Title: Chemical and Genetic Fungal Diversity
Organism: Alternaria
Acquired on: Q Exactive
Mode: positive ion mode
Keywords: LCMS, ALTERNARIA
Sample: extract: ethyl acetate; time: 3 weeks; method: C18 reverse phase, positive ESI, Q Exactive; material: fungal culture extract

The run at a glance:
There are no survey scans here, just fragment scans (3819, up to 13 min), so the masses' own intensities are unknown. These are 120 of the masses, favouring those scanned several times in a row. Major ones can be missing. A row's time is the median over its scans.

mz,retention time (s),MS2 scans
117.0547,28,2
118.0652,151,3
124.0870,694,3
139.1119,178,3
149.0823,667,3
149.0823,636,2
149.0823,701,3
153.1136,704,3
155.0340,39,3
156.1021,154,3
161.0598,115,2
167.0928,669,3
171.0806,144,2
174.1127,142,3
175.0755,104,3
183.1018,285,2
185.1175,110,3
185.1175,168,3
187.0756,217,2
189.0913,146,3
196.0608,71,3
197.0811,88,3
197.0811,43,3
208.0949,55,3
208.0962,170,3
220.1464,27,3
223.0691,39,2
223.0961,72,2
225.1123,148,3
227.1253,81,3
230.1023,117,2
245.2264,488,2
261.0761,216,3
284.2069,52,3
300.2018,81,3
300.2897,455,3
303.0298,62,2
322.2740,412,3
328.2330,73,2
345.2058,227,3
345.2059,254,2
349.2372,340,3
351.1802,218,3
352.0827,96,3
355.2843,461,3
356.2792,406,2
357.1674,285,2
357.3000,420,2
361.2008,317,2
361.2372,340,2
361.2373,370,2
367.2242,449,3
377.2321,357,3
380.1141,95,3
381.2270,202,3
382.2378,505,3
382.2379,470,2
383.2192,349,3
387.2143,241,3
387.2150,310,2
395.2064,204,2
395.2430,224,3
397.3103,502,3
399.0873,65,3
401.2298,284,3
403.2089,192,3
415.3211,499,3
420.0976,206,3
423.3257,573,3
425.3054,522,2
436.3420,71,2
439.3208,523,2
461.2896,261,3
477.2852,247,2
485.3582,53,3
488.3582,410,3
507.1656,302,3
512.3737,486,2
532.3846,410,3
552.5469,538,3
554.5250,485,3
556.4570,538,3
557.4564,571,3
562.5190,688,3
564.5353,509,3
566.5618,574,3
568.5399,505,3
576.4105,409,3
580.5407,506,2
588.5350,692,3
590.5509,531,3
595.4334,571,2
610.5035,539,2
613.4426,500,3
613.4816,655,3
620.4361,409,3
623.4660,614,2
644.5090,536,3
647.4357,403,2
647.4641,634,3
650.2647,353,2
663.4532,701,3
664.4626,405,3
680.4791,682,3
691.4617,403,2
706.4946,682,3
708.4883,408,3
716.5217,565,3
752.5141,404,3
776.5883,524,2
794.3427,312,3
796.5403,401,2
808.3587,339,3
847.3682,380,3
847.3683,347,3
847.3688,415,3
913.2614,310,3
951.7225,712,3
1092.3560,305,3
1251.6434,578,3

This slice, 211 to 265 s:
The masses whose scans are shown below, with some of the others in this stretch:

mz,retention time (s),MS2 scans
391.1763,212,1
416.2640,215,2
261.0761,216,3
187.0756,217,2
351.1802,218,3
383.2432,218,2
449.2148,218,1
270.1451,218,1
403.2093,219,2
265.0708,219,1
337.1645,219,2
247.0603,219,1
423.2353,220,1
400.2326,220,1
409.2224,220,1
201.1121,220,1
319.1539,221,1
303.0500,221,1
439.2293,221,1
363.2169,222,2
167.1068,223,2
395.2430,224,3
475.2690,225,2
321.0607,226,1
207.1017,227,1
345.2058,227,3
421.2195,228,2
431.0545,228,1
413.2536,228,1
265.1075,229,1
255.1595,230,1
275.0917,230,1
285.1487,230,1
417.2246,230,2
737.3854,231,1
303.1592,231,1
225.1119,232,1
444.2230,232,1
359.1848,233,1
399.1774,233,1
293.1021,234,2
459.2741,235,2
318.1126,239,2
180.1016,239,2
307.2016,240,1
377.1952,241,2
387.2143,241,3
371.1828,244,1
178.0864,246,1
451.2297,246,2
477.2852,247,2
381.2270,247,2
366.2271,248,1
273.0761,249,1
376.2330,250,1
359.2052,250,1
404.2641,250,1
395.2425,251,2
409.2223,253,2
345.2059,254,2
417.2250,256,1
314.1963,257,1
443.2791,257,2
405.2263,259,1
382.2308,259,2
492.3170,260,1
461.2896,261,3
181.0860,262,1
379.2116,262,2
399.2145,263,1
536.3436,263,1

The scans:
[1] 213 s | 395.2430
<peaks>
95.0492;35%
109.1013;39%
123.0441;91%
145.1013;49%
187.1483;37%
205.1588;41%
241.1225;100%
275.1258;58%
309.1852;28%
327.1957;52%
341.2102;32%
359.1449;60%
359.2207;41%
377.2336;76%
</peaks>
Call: Mass differences fit H2O to 377.2336, 3 H2O to 341.2102. C22H35O6+; most likely C22H34O6 as [M+H]+. No structure assigned.

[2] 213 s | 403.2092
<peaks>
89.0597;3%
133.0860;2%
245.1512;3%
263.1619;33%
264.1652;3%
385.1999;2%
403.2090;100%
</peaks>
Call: C21H32NaO6+; most likely C21H32O6 as [M+Na]+. No structure assigned.

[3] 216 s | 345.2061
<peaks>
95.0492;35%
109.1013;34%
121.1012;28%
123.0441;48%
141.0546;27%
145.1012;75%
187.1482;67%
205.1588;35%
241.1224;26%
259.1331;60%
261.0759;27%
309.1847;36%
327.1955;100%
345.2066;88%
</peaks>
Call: Ion formula C21H29O4+; adduct and structure open.

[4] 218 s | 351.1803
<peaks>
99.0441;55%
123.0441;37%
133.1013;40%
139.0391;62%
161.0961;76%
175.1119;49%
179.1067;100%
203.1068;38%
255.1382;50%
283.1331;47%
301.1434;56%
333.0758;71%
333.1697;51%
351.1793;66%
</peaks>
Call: Ion formula C19H27O6+; adduct and structure open.

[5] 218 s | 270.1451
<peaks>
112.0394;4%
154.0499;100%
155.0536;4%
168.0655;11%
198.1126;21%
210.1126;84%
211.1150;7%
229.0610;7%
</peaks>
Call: Tentative composition C12H20N3O4+. This spectrum alone may not be enough to confirm it.

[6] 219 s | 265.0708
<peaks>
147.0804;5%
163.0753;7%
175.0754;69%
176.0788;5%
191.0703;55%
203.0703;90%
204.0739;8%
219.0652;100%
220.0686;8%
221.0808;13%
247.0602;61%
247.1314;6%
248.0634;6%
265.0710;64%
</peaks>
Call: C13H13O6+; most likely C13H12O6 as [M+H]+. No structure assigned.
Ranked candidates for C13H12O6 [M+H]+: COc1cc(O)c2c(c1)C1OC(=O)CC1(C)OC2=O, p=26%; other, p=74%

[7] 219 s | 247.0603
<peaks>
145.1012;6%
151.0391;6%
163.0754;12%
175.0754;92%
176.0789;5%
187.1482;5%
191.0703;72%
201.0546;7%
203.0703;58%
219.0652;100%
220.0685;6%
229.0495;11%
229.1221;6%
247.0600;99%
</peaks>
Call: Elutes with scan 6, and together they fit one molecule, C13H12O6, as [M+H]+ there and [M+H-H2O]+ here. So this ion is probably C13H11O5+.

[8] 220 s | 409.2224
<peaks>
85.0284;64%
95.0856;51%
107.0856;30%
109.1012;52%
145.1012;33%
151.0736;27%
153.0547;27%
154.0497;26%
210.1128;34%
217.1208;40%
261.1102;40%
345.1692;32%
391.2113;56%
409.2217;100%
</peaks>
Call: C22H33O7+; most likely C22H32O7 as [M+H]+. No structure assigned.

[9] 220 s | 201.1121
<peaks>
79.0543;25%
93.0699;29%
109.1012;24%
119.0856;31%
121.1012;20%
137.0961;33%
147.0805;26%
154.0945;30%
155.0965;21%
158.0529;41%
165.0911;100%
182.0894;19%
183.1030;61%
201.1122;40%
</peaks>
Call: C10H17O4+; most likely C10H16O4 as [M+H]+. No structure assigned.

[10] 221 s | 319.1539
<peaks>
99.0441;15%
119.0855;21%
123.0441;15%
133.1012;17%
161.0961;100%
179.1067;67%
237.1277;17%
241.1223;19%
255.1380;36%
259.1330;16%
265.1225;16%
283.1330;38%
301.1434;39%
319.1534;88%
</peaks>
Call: Ion formula C18H23O5+; adduct and structure open.

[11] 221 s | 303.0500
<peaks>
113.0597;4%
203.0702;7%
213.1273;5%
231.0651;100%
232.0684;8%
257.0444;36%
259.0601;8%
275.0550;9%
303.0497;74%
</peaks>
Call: Ion formula C15H11O7+; adduct and structure open.

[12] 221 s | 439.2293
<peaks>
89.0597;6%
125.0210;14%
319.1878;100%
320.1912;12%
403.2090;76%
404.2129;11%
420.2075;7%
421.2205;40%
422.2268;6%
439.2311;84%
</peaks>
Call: C21H36NaO8+; most likely C21H36O8 as [M+Na]+. No structure assigned.
Ranked candidates for C21H36O8 [M+Na]+: CC1CC2(CO2)C(O)C(C)C(O)C(C)C(=O)OC(C(C)O)C(C)C(O)C(C)C1=O, p=12%; CCC1OC(=O)C(C)C(O)C(C)C(=O)C(C)(O)CC(C)C(=O)C(C)C(O)C1(C)O (in silico), p=4%; other, p=84%

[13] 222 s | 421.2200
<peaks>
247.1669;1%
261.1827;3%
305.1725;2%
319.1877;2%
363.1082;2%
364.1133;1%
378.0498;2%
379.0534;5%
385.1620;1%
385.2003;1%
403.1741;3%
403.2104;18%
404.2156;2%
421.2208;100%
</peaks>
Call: C21H34NaO7+; most likely C21H34O7 as [M+Na]+. No structure assigned.

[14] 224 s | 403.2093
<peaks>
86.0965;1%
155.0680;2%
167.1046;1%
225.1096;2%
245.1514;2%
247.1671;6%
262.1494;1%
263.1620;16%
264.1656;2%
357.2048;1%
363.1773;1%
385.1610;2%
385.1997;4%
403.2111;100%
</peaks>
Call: C21H32NaO6+; most likely C21H32O6 as [M+Na]+. No structure assigned.

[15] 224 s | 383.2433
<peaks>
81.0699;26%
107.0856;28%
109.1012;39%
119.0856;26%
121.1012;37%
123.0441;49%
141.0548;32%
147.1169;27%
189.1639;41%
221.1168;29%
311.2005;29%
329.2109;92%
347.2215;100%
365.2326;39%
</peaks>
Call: Ion formula C21H35O6+; adduct and structure open.

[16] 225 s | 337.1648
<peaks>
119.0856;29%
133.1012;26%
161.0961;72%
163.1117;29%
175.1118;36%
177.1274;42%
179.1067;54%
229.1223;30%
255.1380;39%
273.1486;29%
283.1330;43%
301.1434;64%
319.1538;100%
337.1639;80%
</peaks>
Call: C18H25O6+; most likely C18H24O6 as [M+H]+. No structure assigned.

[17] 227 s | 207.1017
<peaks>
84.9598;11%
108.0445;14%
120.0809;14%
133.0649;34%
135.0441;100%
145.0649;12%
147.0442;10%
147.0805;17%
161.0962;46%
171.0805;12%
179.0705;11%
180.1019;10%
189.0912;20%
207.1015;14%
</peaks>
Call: The ion is best explained as C12H15O3+.

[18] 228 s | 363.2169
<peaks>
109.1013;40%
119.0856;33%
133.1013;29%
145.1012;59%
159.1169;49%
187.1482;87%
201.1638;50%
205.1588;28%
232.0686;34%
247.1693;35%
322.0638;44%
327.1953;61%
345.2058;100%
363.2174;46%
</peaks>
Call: Ion formula C21H31O5+; adduct and structure open.

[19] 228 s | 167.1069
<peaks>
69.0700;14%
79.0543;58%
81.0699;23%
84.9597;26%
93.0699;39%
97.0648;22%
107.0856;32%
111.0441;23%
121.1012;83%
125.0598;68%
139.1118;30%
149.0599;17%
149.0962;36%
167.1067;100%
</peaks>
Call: Formula only (level 4): ion C10H15O2+; adduct uncertain.

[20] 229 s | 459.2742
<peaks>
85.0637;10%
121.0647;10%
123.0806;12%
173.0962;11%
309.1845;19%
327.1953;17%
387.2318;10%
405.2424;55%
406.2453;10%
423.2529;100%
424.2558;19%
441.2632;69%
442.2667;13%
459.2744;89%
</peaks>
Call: Ion formula C27H39O6+; adduct and structure open.

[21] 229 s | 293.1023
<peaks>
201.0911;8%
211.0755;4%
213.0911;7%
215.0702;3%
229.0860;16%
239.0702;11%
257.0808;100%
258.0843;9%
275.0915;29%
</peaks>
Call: Neutral formula C15H16O6 ([M+H]+); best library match Altenuene, SMILES COc1cc(O)c2c(c1)C1=CC(O)C(O)CC1(C)OC2=O.

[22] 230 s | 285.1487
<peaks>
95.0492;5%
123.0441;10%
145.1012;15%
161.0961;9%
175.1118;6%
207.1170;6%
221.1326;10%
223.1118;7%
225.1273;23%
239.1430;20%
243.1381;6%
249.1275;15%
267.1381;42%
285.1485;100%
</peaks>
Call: Ion formula C18H21O3+; adduct and structure open.

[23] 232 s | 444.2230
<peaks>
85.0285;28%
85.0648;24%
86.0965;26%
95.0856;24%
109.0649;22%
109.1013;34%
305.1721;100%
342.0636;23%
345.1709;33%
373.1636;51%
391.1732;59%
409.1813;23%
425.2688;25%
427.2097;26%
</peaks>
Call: Ion formula C21H34NO9+; adduct and structure open. This scan alone may not settle the call.

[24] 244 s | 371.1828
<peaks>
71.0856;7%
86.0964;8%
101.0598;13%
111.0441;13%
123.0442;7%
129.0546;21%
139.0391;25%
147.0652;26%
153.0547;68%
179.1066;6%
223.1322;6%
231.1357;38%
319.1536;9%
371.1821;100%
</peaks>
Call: Fragments with one fitting formula: 153.0547 C8H9O3+, 147.0652 C6H11O4+, 139.0391 C7H7O3+, 129.0546 C6H9O3+, 111.0441 C6H7O2+. Formula: undetermined. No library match.

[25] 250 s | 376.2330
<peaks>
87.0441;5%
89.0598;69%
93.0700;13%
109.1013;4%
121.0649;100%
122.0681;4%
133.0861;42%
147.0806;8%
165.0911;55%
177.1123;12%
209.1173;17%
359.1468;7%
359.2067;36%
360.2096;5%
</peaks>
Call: Mass differences fit NH3 to 359.2067. Likely OCCOCCOCCOCCOCCOCCOc1ccccc1 (C18H30O7, [M+NH4]+).
Ranked candidates for C18H30O7 [M+NH4]+: OCCOCCOCCOCCOCCOCCOc1ccccc1, p=77%; other, p=23%

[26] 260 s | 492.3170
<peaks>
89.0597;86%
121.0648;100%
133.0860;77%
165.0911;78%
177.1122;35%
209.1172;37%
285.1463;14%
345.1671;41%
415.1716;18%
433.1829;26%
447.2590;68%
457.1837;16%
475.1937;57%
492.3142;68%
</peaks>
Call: Mass differences fit C2H7N to 447.2590. Fragments with one fitting formula: 165.0911 C10H13O2+, 133.0860 C6H13O3+, 121.0648 C8H9O+, 89.0597 C4H9O2+. Often a marker: 133.0860 (polyethylene glycol unit), 89.0597 (polyethylene glycol unit); isomers are possible. Formula candidates: C24H46NO9+ 0.26. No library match.

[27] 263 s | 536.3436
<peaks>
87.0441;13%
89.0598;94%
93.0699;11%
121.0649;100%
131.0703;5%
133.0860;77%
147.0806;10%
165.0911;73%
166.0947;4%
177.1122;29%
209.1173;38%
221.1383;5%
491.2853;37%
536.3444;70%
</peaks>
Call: Mass differences fit C2H7N to 491.2853. Fragments with one fitting formula: 165.0911 C10H13O2+, 133.0860 C6H13O3+, 121.0649 C8H9O+, 89.0598 C4H9O2+, 87.0441 C4H7O2+. Often a marker: 133.0860 (polyethylene glycol unit), 89.0598 (polyethylene glycol unit); isomers are possible. Formula candidates: C26H50NO10+ 0.75. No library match.

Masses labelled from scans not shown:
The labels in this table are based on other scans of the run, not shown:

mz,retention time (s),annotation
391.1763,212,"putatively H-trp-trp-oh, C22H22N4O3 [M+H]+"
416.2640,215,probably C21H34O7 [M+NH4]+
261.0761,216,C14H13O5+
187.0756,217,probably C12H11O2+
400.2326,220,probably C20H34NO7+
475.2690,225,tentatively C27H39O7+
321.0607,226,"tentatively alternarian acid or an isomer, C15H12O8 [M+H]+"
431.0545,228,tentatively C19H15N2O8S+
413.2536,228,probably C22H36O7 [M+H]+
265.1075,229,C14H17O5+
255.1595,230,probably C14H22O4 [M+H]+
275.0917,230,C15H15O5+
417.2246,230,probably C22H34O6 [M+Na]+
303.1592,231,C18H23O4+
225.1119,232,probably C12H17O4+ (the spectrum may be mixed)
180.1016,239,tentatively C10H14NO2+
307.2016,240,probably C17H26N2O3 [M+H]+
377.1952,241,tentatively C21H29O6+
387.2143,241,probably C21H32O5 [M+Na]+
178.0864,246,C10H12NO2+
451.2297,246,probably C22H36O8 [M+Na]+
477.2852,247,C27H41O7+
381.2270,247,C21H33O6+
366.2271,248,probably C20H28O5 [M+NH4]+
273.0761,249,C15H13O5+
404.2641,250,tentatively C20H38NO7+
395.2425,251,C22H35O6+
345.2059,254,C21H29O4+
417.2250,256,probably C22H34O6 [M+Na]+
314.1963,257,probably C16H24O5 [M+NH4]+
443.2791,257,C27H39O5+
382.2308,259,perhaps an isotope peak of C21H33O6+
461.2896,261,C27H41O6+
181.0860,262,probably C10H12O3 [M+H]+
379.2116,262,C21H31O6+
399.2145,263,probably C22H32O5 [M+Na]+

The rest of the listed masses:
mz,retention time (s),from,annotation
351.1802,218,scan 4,C19H27O6+
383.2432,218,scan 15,C21H35O6+
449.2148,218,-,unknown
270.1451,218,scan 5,tentatively C12H20N3O4+
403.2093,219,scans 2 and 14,probably C21H32O6 [M+Na]+
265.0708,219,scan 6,probably C13H12O6 [M+H]+
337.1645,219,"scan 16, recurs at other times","probably C18H24O6 [M+H]+ (perhaps background, or a peak's tail)"
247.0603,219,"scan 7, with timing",probably [M+H-H2O]+ of the molecule that gives 265.0708 (C13H12O6)
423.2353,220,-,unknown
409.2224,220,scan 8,probably C22H32O7 [M+H]+
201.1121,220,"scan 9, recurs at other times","probably C10H16O4 [M+H]+ (perhaps background, or a peak's tail)"
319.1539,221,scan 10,C18H23O5+
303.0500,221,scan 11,C15H11O7+
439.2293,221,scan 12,probably C21H36O8 [M+Na]+
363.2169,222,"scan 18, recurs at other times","C21H31O5+ (perhaps background, or a peak's tail)"
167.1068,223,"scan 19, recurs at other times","C10H15O2+ (perhaps background, or a peak's tail)"
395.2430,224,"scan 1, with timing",probably [M+H-H2O]+ of the molecule that gives 413.2536 (C22H36O7)
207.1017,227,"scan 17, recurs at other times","C12H15O3+ (perhaps background, or a peak's tail)"
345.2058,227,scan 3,C21H29O4+
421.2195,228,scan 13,probably C21H34O7 [M+Na]+
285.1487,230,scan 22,C18H21O3+
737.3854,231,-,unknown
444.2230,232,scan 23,probably C21H34NO9+
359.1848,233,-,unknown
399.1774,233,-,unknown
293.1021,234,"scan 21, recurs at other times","putatively Altenuene, C15H16O6 [M+H]+ (perhaps background, or a peak's tail)"
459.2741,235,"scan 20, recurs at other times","C27H39O6+ (perhaps background, or a peak's tail)"
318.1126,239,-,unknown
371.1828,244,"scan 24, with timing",probably [M+Na]+ of the molecule that gives 366.2271 (C20H28O5)
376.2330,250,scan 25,"likely OCCOCCOCCOCCOCCOCCOc1ccccc1, C18H30O7 [M+NH4]+, usually a lab contaminant"
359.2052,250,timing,"probably [M+H]+ of the molecule that gives 376.2330 (likely OCCOCCOCCOCCOCCOCCOc1ccccc1), usually a lab contaminant"
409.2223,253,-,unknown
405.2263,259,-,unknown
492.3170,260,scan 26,unknown
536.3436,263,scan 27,unknown

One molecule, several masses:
- At 219 s, 2 masses probably come from one molecule, C13H12O6: 265.0708 [M+H]+ and 247.0603 [M+H-H2O]+.
- At 228 s, 2 masses probably come from one molecule, C22H36O7: 413.2536 [M+H]+ and 395.2430 [M+H-H2O]+.
- At 248 s, 2 masses probably come from one molecule, C20H28O5: 366.2271 [M+NH4]+ and 371.1828 [M+Na]+.
- At 250 s, 2 masses probably come from one molecule, likely OCCOCCOCCOCCOCCOCCOc1ccccc1 (C18H30O7), usually a lab contaminant: 376.2330 [M+NH4]+ and 359.2052 [M+H]+.